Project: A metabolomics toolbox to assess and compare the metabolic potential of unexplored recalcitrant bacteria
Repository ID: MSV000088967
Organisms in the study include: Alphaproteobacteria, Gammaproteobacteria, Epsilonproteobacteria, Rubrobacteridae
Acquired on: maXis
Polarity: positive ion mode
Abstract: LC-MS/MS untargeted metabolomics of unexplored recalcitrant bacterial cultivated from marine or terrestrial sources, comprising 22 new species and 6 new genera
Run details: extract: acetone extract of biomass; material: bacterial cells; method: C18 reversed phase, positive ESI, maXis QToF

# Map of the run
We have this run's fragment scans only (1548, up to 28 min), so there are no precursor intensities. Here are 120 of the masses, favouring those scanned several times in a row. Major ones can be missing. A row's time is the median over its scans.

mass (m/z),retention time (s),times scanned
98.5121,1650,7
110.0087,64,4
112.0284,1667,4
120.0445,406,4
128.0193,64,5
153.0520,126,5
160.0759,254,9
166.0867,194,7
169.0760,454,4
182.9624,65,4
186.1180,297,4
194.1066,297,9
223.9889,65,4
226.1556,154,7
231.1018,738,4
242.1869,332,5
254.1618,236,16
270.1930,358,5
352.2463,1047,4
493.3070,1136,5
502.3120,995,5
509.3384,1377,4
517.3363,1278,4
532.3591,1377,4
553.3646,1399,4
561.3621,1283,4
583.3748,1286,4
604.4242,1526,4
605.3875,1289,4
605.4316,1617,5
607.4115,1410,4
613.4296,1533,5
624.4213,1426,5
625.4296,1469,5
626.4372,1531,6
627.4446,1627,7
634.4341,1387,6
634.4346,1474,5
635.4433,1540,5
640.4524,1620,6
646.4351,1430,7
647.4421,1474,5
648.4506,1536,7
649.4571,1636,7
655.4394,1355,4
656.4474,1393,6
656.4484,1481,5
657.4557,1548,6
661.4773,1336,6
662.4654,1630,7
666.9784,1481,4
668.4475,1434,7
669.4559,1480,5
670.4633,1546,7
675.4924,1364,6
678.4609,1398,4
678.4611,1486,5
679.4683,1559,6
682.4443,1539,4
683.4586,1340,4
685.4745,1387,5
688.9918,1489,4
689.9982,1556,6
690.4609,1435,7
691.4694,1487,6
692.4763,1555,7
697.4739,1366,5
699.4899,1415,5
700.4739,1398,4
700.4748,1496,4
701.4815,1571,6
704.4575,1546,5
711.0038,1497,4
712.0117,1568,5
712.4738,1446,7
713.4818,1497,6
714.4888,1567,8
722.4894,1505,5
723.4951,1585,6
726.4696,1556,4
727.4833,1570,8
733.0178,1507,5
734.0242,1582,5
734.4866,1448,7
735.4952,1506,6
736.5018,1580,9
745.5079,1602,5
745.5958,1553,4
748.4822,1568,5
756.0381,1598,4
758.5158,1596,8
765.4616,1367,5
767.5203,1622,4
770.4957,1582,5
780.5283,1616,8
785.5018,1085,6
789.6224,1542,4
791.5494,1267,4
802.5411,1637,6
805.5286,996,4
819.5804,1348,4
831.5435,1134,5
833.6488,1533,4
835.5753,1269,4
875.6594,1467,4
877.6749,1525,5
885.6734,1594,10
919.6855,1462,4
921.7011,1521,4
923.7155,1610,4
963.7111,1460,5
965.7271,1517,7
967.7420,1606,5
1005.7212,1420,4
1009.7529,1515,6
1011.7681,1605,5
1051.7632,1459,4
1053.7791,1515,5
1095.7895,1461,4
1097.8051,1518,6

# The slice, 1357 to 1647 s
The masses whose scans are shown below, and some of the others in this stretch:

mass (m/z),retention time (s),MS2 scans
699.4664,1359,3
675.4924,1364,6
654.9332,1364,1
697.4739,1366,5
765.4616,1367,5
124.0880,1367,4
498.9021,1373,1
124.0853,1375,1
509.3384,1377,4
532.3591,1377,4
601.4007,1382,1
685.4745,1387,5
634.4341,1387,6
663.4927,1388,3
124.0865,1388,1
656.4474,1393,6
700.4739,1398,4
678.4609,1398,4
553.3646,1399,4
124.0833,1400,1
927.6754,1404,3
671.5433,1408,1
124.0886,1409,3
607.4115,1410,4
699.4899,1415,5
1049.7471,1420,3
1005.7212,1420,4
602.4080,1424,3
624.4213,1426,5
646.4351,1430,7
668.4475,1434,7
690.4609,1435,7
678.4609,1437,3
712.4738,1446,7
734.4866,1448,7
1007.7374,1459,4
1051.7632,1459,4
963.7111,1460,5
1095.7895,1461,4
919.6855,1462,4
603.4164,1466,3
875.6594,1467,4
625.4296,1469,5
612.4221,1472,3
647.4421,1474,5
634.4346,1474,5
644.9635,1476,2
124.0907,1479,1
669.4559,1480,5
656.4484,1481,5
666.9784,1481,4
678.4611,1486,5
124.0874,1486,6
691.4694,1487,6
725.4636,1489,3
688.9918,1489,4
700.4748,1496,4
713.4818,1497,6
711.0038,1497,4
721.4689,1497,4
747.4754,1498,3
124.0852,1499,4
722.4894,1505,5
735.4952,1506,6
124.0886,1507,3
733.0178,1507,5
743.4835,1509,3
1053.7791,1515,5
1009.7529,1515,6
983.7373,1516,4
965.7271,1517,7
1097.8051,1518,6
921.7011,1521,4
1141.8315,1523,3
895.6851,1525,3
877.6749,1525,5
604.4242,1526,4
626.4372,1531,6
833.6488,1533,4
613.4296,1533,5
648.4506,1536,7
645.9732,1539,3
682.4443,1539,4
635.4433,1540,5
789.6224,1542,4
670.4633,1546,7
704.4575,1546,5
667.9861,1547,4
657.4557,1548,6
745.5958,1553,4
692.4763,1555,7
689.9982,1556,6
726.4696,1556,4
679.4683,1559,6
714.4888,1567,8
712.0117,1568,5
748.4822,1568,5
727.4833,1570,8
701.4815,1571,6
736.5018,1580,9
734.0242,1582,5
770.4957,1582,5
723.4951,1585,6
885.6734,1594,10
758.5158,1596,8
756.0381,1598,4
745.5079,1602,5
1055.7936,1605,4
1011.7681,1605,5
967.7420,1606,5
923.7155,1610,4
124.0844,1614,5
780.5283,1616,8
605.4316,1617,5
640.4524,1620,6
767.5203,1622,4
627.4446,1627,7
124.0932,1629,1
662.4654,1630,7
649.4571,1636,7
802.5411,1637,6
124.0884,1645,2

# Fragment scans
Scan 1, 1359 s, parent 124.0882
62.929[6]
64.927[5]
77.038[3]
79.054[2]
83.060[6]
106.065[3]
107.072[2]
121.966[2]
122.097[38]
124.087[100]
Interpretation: By mass alone: 83.060 C4H7N2+, 77.038 C6H5+. No formula scored well. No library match.

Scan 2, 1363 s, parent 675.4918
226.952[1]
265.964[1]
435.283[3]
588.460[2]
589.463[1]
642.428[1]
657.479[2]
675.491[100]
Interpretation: Likely formula C37H68N2O7 ([M+Na]+, ion C37H68N2NaO7+). Confidence 0.94. Likely class: Carboxylic acids and derivatives.
Structure candidates for C37H68N2O7 [M+Na]+, most likely first:
CC(C)CCCCCCCC=CCCC(=O)OC(CCCCCCCCCCCC(C)C)CC(=O)NCC(=O)NC(CO)C(=O)O: 46%
CCCCCC=CCCCCCCCC(=O)OC(CCCCCCCC)CCCCCCCC(=O)NCC(=O)NC(CO)C(=O)O: 12%
other: 42%
Peak formulas, by exact mass:
m/z 657.479 C37H66N2NaO6+ (loss of H2O)
m/z 675.491 precursor

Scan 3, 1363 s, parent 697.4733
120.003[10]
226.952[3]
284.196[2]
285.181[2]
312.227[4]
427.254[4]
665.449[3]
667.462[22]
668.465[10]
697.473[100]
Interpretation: Comes out with scan 2, and together they fit one molecule, C37H68N2O7, as [M+Na]+ there and [M+2Na-H]+ here. From this scan alone: Neutral losses: CH2O to 667.462, CH4O to 665.449. No formula scored well. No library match.

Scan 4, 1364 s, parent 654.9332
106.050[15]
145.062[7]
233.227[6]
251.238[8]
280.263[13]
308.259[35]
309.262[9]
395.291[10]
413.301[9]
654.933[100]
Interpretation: By mass alone: 106.050 C3H8NO3+. No formula scored well. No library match.

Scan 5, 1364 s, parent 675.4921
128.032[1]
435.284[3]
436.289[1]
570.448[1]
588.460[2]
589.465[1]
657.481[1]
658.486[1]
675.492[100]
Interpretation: [M+Na]+ of C37H68N2O7; a weak lead is CC(C)CCCCCCCC=CCCC(=O)OC(CCCCCCCCCCCC(C)C)CC(=O)NCC(=O)NC(CO)C(=O)O or something close to it. Confidence 0.52. Likely class: Carboxylic acids and derivatives.
Structure candidates for C37H68N2O7 [M+Na]+, most likely first:
CC(C)CCCCCCCC=CCCC(=O)OC(CCCCCCCCCCCC(C)C)CC(=O)NCC(=O)NC(CO)C(=O)O: 38%
CCCCCC=CCCCCCCCC(=O)OC(CCCCCCCC)CCCCCCCC(=O)NCC(=O)NC(CO)C(=O)O: 13%
CCCCCC=CCCCCCCCC(=O)OC(CCCCCCC)CCCCCCCCC(=O)NCC(=O)NC(CO)C(=O)O (in silico): 3%
other: 46%
Peak formulas, by exact mass:
m/z 128.032 C3H7NNaO3+
m/z 570.448 C34H61NNaO4+ (loss of C3H7NO3)
m/z 657.481 C37H66N2NaO6+ (loss of H2O)
m/z 658.486 C37H67N2NaO6+•
m/z 675.492 precursor

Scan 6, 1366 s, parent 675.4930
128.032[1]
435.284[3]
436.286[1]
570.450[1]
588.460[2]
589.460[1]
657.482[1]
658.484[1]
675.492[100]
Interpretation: [M+Na]+ of C37H68N2O7; a weak lead is CC(C)CCCCCCCC=CCCC(=O)OC(CCCCCCCCCCCC(C)C)CC(=O)NCC(=O)NC(CO)C(=O)O or something close to it. Confidence 0.52. Likely class: Carboxylic acids and derivatives.
Structure candidates for C37H68N2O7 [M+Na]+, most likely first:
CC(C)CCCCCCCC=CCCC(=O)OC(CCCCCCCCCCCC(C)C)CC(=O)NCC(=O)NC(CO)C(=O)O: 38%
CCCCCC=CCCCCCCCC(=O)OC(CCCCCCCC)CCCCCCCC(=O)NCC(=O)NC(CO)C(=O)O: 13%
CCCCCC=CCCCCCCCC(=O)OC(CCCCCCC)CCCCCCCCC(=O)NCC(=O)NC(CO)C(=O)O (in silico): 3%
other: 46%
Peak formulas, by exact mass:
m/z 128.032 C3H7NNaO3+
m/z 589.460 C35H61N2O5+
m/z 657.482 C37H66N2NaO6+ (loss of H2O)
m/z 675.492 precursor

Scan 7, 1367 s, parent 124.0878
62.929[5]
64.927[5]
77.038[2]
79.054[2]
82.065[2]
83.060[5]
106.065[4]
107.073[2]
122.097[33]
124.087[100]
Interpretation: Ion formula probably C6H10N3+.

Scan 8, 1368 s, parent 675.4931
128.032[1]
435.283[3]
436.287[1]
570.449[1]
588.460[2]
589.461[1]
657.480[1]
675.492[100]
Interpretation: [M+Na]+ of C37H68N2O7; a weak lead is CC(C)CCCCCCCC=CCCC(=O)OC(CCCCCCCCCCCC(C)C)CC(=O)NCC(=O)NC(CO)C(=O)O or something close to it. Confidence 0.52. Likely class: Carboxylic acids and derivatives.
Structure candidates for C37H68N2O7 [M+Na]+, most likely first:
CC(C)CCCCCCCC=CCCC(=O)OC(CCCCCCCCCCCC(C)C)CC(=O)NCC(=O)NC(CO)C(=O)O: 38%
CCCCCC=CCCCCCCCC(=O)OC(CCCCCCCC)CCCCCCCC(=O)NCC(=O)NC(CO)C(=O)O: 13%
CCCCCC=CCCCCCCCC(=O)OC(CCCCCCC)CCCCCCCCC(=O)NCC(=O)NC(CO)C(=O)O (in silico): 3%
other: 46%
Peak formulas, by exact mass:
m/z 128.032 C3H7NNaO3+
m/z 435.283 C22H40N2NaO5+
m/z 657.480 C37H66N2NaO6+ (loss of H2O)
m/z 675.492 precursor

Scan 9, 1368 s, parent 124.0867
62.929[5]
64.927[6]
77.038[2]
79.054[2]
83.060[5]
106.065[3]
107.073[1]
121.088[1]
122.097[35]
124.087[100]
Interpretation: Ion formula probably C6H10N3+. This spectrum alone may not be enough to confirm it.

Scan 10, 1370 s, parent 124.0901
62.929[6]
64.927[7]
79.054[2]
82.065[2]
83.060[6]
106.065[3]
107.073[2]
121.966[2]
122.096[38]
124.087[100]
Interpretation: No formula scored well. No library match.

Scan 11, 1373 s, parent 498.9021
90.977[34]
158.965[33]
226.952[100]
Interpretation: Reads as salt cluster ion. Confidence 0.96.

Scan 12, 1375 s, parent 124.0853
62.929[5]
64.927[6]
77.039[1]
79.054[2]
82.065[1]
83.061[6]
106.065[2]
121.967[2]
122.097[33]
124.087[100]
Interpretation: By mass alone: 83.061 C4H7N2+, 79.054 C6H7+. No formula scored well. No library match.

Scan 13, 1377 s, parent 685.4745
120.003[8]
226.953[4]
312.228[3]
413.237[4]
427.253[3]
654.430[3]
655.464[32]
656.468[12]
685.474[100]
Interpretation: Neutral losses: CH2O to 655.464, CH5N to 654.430. No formula scored well. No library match.

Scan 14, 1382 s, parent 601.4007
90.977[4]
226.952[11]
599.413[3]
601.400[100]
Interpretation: Ion formula probably C41H54NaO2+. Another ion of the same compound would help confirm this.

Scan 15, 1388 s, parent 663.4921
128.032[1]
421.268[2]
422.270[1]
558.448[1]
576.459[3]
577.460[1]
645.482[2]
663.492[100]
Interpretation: [M+Na]+ of C36H68N2O7; a weak lead is Topostin D (D640), CCCCCCCCCCCCCC(CC(=O)NCC(=O)NC(CO)C(=O)O)OC(=O)CCCCCCCCCCCC(C)C or something close to it. Confidence 0.52. Likely class: Carboxylic acids and derivatives.
Peak formulas, by exact mass:
m/z 128.032 C3H7NNaO3+
m/z 421.268 C21H38N2NaO5+
m/z 558.448 C33H61NNaO4+ (loss of C3H7NO3)
m/z 645.482 C36H66N2NaO6+ (loss of H2O)
m/z 663.492 precursor

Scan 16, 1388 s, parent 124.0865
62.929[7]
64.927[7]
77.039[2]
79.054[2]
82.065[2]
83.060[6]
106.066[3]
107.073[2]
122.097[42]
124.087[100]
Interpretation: Ion formula probably C6H10N3+.

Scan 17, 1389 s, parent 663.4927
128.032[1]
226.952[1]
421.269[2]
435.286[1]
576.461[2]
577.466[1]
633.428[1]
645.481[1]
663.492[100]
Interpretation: [M+Na]+ of C36H68N2O7; a weak lead is Topostin D (D640), CCCCCCCCCCCCCC(CC(=O)NCC(=O)NC(CO)C(=O)O)OC(=O)CCCCCCCCCCCC(C)C or something close to it. Confidence 0.52. Likely class: Carboxylic acids and derivatives.
Peak formulas, by exact mass:
m/z 128.032 C3H7NNaO3+
m/z 421.269 C21H38N2NaO5+
m/z 645.481 C36H66N2NaO6+ (loss of H2O)
m/z 663.492 precursor

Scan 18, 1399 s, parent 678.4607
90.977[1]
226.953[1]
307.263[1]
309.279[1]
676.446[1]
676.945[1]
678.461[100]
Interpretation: Ion formula probably C39H60N5O5+. This scan alone may not settle the call.

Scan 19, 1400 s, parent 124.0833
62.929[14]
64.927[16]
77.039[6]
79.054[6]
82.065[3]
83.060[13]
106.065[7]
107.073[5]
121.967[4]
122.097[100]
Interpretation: No formula scored well. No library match.

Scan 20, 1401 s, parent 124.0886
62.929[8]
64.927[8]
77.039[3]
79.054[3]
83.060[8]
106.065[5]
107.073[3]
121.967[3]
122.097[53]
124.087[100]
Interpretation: By mass alone: 83.060 C4H7N2+, 79.054 C6H7+, 77.039 C6H5+. No formula scored well. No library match.

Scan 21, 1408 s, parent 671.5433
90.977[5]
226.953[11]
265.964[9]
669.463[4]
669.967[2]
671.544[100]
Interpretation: Reads as inorganic or metal-containing ion. Confidence 0.80.

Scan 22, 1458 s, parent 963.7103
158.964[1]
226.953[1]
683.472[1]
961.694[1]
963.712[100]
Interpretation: Ion formula probably C54H100NaO12+. This scan alone may not settle the call.

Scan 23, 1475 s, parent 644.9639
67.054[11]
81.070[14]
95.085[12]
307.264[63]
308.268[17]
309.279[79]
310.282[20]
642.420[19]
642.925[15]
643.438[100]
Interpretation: By mass alone: 95.085 C7H11+, 81.070 C6H9+, 67.054 C5H7+. No formula scored well. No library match.

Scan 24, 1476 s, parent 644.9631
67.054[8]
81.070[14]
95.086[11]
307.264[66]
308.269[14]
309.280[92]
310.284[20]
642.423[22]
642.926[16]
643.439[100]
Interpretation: By mass alone: 95.086 C7H11+, 81.070 C6H9+, 67.054 C5H7+. No formula scored well. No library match.

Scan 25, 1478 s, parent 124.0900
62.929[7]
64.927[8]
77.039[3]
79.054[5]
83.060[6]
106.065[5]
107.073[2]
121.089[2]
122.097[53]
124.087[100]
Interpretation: By mass alone: 79.054 C6H7+. No formula scored well. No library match.

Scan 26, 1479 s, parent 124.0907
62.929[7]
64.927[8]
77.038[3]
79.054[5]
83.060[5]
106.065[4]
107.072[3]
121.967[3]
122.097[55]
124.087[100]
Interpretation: No formula scored well. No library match.

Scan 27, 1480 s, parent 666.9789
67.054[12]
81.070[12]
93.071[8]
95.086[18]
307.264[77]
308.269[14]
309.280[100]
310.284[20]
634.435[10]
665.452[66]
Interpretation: By mass alone: 95.086 C7H11+, 93.071 C7H9+, 81.070 C6H9+, 67.054 C5H7+. No formula scored well. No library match.

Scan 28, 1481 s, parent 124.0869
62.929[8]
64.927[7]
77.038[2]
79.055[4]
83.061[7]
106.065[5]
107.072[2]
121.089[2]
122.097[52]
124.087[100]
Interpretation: Ion formula probably C6H10N3+. This spectrum alone may not be enough to confirm it.

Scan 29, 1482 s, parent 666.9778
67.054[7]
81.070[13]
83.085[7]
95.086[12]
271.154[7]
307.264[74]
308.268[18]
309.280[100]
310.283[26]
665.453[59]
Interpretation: By mass alone: 95.086 C7H11+, 83.085 C6H11+, 81.070 C6H9+, 67.054 C5H7+. No formula scored well. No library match.

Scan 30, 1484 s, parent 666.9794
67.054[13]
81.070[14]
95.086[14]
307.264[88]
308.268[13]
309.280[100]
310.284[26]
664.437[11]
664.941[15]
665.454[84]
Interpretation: By mass alone: 95.086 C7H11+, 81.070 C6H9+, 67.054 C5H7+. No formula scored well. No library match.

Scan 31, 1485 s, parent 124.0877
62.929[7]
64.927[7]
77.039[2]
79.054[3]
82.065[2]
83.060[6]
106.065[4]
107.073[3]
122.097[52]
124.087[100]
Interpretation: Ion formula probably C6H10N3+.

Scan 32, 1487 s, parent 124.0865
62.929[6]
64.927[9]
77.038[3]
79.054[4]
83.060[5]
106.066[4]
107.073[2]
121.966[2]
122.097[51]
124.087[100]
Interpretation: Ion formula probably C6H10N3+.

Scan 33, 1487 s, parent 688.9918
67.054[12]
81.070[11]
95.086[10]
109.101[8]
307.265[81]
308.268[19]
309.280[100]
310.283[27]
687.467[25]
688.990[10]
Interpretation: By mass alone: 109.101 C8H13+, 95.086 C7H11+, 81.070 C6H9+, 67.054 C5H7+. No formula scored well. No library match.

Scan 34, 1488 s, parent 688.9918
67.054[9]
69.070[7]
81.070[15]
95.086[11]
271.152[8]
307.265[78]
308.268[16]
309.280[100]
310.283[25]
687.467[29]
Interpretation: By mass alone: 95.086 C7H11+, 81.070 C6H9+, 69.070 C5H9+, 67.054 C5H7+. No formula scored well. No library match.

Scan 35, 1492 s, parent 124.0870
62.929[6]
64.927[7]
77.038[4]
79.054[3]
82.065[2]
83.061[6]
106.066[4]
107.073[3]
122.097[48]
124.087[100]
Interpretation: Ion formula probably C6H10N3+.

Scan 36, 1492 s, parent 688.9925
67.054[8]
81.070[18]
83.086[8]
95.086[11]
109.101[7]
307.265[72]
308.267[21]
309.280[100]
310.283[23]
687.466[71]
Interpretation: By mass alone: 109.101 C8H13+, 95.086 C7H11+, 83.086 C6H11+, 81.070 C6H9+, 67.054 C5H7+. No formula scored well. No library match.

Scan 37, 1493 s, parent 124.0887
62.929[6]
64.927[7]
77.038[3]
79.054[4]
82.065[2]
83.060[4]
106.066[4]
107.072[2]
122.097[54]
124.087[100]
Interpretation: By mass alone: 83.060 C4H7N2+, 79.054 C6H7+. No formula scored well. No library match.

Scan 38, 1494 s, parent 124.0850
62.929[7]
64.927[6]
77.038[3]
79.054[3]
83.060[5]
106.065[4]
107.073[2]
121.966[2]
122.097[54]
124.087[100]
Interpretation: By mass alone: 83.060 C4H7N2+, 79.054 C6H7+, 77.038 C6H5+. No formula scored well. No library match.

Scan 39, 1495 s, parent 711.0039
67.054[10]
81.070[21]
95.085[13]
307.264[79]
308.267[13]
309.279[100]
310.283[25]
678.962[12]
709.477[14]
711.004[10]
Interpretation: By mass alone: 95.085 C7H11+, 81.070 C6H9+, 67.054 C5H7+. No formula scored well. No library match.

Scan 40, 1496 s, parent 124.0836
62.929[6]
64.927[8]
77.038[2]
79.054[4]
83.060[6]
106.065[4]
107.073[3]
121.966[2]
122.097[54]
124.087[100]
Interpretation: No formula scored well. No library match.

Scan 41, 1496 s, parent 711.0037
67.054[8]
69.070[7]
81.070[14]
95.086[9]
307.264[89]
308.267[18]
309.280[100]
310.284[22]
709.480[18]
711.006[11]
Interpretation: By mass alone: 95.086 C7H11+, 81.070 C6H9+, 69.070 C5H9+, 67.054 C5H7+. No formula scored well. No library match.

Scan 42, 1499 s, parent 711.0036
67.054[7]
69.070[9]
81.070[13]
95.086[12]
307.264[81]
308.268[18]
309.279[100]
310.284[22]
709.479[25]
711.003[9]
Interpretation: By mass alone: 95.086 C7H11+, 81.070 C6H9+, 69.070 C5H9+, 67.054 C5H7+. No formula scored well. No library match.

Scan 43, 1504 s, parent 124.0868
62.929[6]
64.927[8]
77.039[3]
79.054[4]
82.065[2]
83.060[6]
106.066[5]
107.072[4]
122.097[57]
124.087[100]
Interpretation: Ion formula probably C6H10N3+.

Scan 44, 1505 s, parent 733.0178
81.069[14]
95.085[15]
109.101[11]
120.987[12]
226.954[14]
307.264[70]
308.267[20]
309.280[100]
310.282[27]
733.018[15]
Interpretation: By mass alone: 109.101 C8H13+, 95.085 C7H11+, 81.069 C6H9+. No formula scored well. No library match.

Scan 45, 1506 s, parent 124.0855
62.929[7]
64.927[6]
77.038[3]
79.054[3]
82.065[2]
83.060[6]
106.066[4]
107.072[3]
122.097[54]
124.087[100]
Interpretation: By mass alone: 83.060 C4H7N2+, 79.054 C6H7+, 77.038 C6H5+. No formula scored well. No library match.

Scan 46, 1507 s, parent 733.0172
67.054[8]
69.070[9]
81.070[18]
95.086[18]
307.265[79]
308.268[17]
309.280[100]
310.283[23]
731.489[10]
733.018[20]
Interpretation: By mass alone: 95.086 C7H11+, 81.070 C6H9+, 69.070 C5H9+, 67.054 C5H7+. No formula scored well. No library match.

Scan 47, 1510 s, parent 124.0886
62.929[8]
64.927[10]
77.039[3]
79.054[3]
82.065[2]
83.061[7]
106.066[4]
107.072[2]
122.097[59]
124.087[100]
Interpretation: By mass alone: 83.061 C4H7N2+, 79.054 C6H7+, 77.039 C6H5+. No formula scored well. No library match.

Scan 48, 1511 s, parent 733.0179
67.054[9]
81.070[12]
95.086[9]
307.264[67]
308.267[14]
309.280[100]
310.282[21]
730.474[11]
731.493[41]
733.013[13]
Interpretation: By mass alone: 95.086 C7H11+, 81.070 C6H9+, 67.054 C5H7+. No formula scored well. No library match.

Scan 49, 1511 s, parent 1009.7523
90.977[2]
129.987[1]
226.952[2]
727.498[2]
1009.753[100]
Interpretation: Likely formula C56H106O13 ([M+Na]+, ion C56H106NaO13+). This scan alone may not settle the call. Confidence 0.70.
Structure candidates for C56H106O13 [M+Na]+, most likely first:
CCCCCCCCC=CCCCCCCCC(=O)OCCOCCOCCOCCOCCOCCOCCOCCOCCOCCOC(=O)CCCCCCCC=CCCCCCCCC (in silico): 13%
other: 87%

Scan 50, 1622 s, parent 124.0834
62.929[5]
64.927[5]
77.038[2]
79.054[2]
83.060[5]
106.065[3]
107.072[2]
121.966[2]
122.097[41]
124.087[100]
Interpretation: No formula scored well. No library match.

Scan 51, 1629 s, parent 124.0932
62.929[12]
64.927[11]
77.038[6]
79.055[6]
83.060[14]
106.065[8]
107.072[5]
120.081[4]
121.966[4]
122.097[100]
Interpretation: No formula scored well. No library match.

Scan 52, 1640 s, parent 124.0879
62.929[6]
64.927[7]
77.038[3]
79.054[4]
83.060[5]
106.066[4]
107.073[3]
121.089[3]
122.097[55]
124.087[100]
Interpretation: Ion formula probably C6H10N3+.

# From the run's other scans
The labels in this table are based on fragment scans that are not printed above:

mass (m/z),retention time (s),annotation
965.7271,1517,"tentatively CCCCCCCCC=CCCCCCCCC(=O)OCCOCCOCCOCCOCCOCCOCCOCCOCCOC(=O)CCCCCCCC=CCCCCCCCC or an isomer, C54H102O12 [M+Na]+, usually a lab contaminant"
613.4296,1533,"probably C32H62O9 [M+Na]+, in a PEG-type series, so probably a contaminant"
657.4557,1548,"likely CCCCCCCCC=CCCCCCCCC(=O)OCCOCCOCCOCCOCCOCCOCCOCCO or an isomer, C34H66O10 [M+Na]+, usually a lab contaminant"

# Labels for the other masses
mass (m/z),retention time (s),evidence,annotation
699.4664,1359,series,"likely an ethoxylated polymer, one of a series 44.026 Da apart in neutral mass"
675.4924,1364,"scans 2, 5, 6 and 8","tentatively CC(C)CCCCCCCC=CCCC(=O)OC(CCCCCCCCCCCC(C)C)CC(=O)NCC(=O)NC(CO)C(=O)O or an isomer, C37H68N2O7 [M+Na]+"
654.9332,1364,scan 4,unlabelled
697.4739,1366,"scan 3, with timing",probably [M+2Na-H]+ of the molecule that gives 675.4924 (C37H68N2O7)
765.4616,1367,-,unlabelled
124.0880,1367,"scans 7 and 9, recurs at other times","tentatively C6H10N3+ (perhaps background, or a peak's tail)"
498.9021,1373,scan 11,probably a salt cluster ion
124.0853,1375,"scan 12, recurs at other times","unlabelled (perhaps background, or a peak's tail)"
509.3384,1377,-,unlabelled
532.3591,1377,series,"likely an ethoxylated polymer, one of a series 44.026 Da apart in neutral mass"
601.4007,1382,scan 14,tentatively C41H54NaO2+
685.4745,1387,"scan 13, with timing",probably [M+2Na-H]+ of the molecule that gives 663.4927 (tentatively Topostin D (D640) or an isomer)
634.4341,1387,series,"likely an ethoxylated polymer, one of a series 44.026 Da apart in neutral mass"
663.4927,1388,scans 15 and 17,"tentatively Topostin D (D640) or an isomer, C36H68N2O7 [M+Na]+"
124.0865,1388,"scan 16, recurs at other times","tentatively C6H10N3+ (perhaps background, or a peak's tail)"
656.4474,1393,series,"likely an ethoxylated polymer, one of a series 44.026 Da apart in neutral mass"
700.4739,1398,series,"likely an ethoxylated polymer, one of a series 44.026 Da apart in neutral mass"
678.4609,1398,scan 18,tentatively C39H60N5O5+
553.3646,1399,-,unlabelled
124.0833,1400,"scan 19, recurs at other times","unlabelled (perhaps background, or a peak's tail)"
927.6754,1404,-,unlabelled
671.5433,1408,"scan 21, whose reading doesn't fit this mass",unlabelled
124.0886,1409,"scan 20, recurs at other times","unlabelled (perhaps background, or a peak's tail)"
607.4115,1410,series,"likely an ethoxylated polymer, one of a series 44.026 Da apart in neutral mass"
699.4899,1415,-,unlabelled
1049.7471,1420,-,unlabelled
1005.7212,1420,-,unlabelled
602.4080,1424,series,"likely an ethoxylated polymer, one of a series 44.026 Da apart in neutral mass"
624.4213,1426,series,"likely an ethoxylated polymer, one of a series 44.026 Da apart in neutral mass"
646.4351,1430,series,"likely an ethoxylated polymer, one of a series 44.026 Da apart in neutral mass"
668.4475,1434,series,"likely an ethoxylated polymer, one of a series 44.026 Da apart in neutral mass"
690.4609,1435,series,"likely an ethoxylated polymer, one of a series 44.026 Da apart in neutral mass"
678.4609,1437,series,"likely an ethoxylated polymer, one of a series 44.026 Da apart in neutral mass"
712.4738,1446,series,"likely an ethoxylated polymer, one of a series 44.026 Da apart in neutral mass"
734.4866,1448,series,"likely an ethoxylated polymer, one of a series 44.026 Da apart in neutral mass"
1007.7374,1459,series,"likely an ethoxylated polymer, one of a series 44.026 Da apart in neutral mass"
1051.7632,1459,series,"likely an ethoxylated polymer, one of a series 44.026 Da apart in neutral mass"
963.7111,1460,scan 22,"tentatively C54H100NaO12+, in a PEG-type series, so probably a contaminant"
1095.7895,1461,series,"likely an ethoxylated polymer, one of a series 44.026 Da apart in neutral mass"
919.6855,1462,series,"likely an ethoxylated polymer, one of a series 44.026 Da apart in neutral mass"
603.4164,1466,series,"likely an ethoxylated polymer, one of a series 44.026 Da apart in neutral mass"
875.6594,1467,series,"likely an ethoxylated polymer, one of a series 44.026 Da apart in neutral mass"
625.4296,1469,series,"likely an ethoxylated polymer, one of a series 44.026 Da apart in neutral mass"
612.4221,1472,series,"likely an ethoxylated polymer, one of a series 44.026 Da apart in neutral mass"
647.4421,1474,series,"likely an ethoxylated polymer, one of a series 44.026 Da apart in neutral mass"
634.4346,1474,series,"likely an ethoxylated polymer, one of a series 44.026 Da apart in neutral mass"
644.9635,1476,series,"likely an ethoxylated polymer, one of a series 44.026 Da apart in neutral mass"
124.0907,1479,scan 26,unlabelled
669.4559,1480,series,"likely an ethoxylated polymer, one of a series 44.026 Da apart in neutral mass"
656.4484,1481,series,"likely an ethoxylated polymer, one of a series 44.026 Da apart in neutral mass"
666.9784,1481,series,"likely an ethoxylated polymer, one of a series 44.026 Da apart in neutral mass"
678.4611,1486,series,"likely an ethoxylated polymer, one of a series 44.026 Da apart in neutral mass"
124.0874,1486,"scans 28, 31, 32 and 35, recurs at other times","tentatively C6H10N3+ (perhaps background, or a peak's tail)"
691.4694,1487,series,"likely an ethoxylated polymer, one of a series 44.026 Da apart in neutral mass"
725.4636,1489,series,"likely an ethoxylated polymer, one of a series 44.026 Da apart in neutral mass"
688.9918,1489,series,"likely an ethoxylated polymer, one of a series 44.026 Da apart in neutral mass"
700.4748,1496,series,"likely an ethoxylated polymer, one of a series 44.026 Da apart in neutral mass"
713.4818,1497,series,"likely an ethoxylated polymer, one of a series 44.026 Da apart in neutral mass"
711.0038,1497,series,"likely an ethoxylated polymer, one of a series 44.026 Da apart in neutral mass"
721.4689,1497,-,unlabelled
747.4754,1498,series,"likely an ethoxylated polymer, one of a series 44.026 Da apart in neutral mass"
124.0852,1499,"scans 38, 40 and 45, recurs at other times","unlabelled (perhaps background, or a peak's tail)"
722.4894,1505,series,"likely an ethoxylated polymer, one of a series 44.026 Da apart in neutral mass"
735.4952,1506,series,"likely an ethoxylated polymer, one of a series 44.026 Da apart in neutral mass"
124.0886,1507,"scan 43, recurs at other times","tentatively C6H10N3+ (perhaps background, or a peak's tail)"
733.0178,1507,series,"likely an ethoxylated polymer, one of a series 44.026 Da apart in neutral mass"
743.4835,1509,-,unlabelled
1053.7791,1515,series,"likely an ethoxylated polymer, one of a series 44.026 Da apart in neutral mass"
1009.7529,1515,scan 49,"probably C56H106O13 [M+Na]+, in a PEG-type series, so probably a contaminant"
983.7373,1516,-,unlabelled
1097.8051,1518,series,"likely an ethoxylated polymer, one of a series 44.026 Da apart in neutral mass"
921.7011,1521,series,"likely an ethoxylated polymer, one of a series 44.026 Da apart in neutral mass"
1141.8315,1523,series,"likely an ethoxylated polymer, one of a series 44.026 Da apart in neutral mass"
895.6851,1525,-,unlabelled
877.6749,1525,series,"likely an ethoxylated polymer, one of a series 44.026 Da apart in neutral mass"
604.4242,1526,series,"likely an ethoxylated polymer, one of a series 44.026 Da apart in neutral mass"
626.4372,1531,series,"likely an ethoxylated polymer, one of a series 44.026 Da apart in neutral mass"
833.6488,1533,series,"likely an ethoxylated polymer, one of a series 44.026 Da apart in neutral mass"
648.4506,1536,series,"likely an ethoxylated polymer, one of a series 44.026 Da apart in neutral mass"
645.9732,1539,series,"likely an ethoxylated polymer, one of a series 44.026 Da apart in neutral mass"
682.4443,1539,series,"likely an ethoxylated polymer, one of a series 44.026 Da apart in neutral mass"
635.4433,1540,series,"likely an ethoxylated polymer, one of a series 44.026 Da apart in neutral mass"
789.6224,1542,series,"likely an ethoxylated polymer, one of a series 44.026 Da apart in neutral mass"
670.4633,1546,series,"likely an ethoxylated polymer, one of a series 44.026 Da apart in neutral mass"
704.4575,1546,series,"likely an ethoxylated polymer, one of a series 44.026 Da apart in neutral mass"
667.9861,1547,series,"likely an ethoxylated polymer, one of a series 44.026 Da apart in neutral mass"
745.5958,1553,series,"likely an ethoxylated polymer, one of a series 44.026 Da apart in neutral mass"
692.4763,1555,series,"likely an ethoxylated polymer, one of a series 44.026 Da apart in neutral mass"
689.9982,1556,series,"likely an ethoxylated polymer, one of a series 44.026 Da apart in neutral mass"
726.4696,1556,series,"likely an ethoxylated polymer, one of a series 44.026 Da apart in neutral mass"
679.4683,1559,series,"likely an ethoxylated polymer, one of a series 44.026 Da apart in neutral mass"
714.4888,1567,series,"likely an ethoxylated polymer, one of a series 44.026 Da apart in neutral mass"
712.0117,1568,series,"likely an ethoxylated polymer, one of a series 44.026 Da apart in neutral mass"
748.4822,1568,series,"likely an ethoxylated polymer, one of a series 44.026 Da apart in neutral mass"
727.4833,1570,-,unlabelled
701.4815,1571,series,"likely an ethoxylated polymer, one of a series 44.026 Da apart in neutral mass"
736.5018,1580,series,"likely an ethoxylated polymer, one of a series 44.026 Da apart in neutral mass"
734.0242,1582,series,"likely an ethoxylated polymer, one of a series 44.026 Da apart in neutral mass"
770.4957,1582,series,"likely an ethoxylated polymer, one of a series 44.026 Da apart in neutral mass"
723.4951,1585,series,"likely an ethoxylated polymer, one of a series 44.026 Da apart in neutral mass"
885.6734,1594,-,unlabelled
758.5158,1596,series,"likely an ethoxylated polymer, one of a series 44.026 Da apart in neutral mass"
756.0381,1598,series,"likely an ethoxylated polymer, one of a series 44.026 Da apart in neutral mass"
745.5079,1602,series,"likely an ethoxylated polymer, one of a series 44.026 Da apart in neutral mass"
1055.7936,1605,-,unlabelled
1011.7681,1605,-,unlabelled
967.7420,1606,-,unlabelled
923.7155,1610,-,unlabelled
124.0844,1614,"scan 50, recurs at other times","unlabelled (perhaps background, or a peak's tail)"
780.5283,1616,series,"likely an ethoxylated polymer, one of a series 44.026 Da apart in neutral mass"
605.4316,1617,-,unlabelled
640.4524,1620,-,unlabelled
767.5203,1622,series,"likely an ethoxylated polymer, one of a series 44.026 Da apart in neutral mass"
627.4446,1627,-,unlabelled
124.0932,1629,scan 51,unlabelled
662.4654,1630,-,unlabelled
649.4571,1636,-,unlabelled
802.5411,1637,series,"likely an ethoxylated polymer, one of a series 44.026 Da apart in neutral mass"
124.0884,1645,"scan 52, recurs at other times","tentatively C6H10N3+ (perhaps background, or a peak's tail)"

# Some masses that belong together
- At 1364 s, 2 masses probably come from one molecule, tentatively CC(C)CCCCCCCC=CCCC(=O)OC(CCCCCCCCCCCC(C)C)CC(=O)NCC(=O)NC(CO)C(=O)O or an isomer (C37H68N2O7): 675.4924 [M+Na]+ and 697.4739 [M+2Na-H]+.
- At 1388 s, 2 masses probably come from one molecule, tentatively Topostin D (D640) or an isomer (C36H68N2O7): 663.4927 [M+Na]+ and 685.4745 [M+2Na-H]+.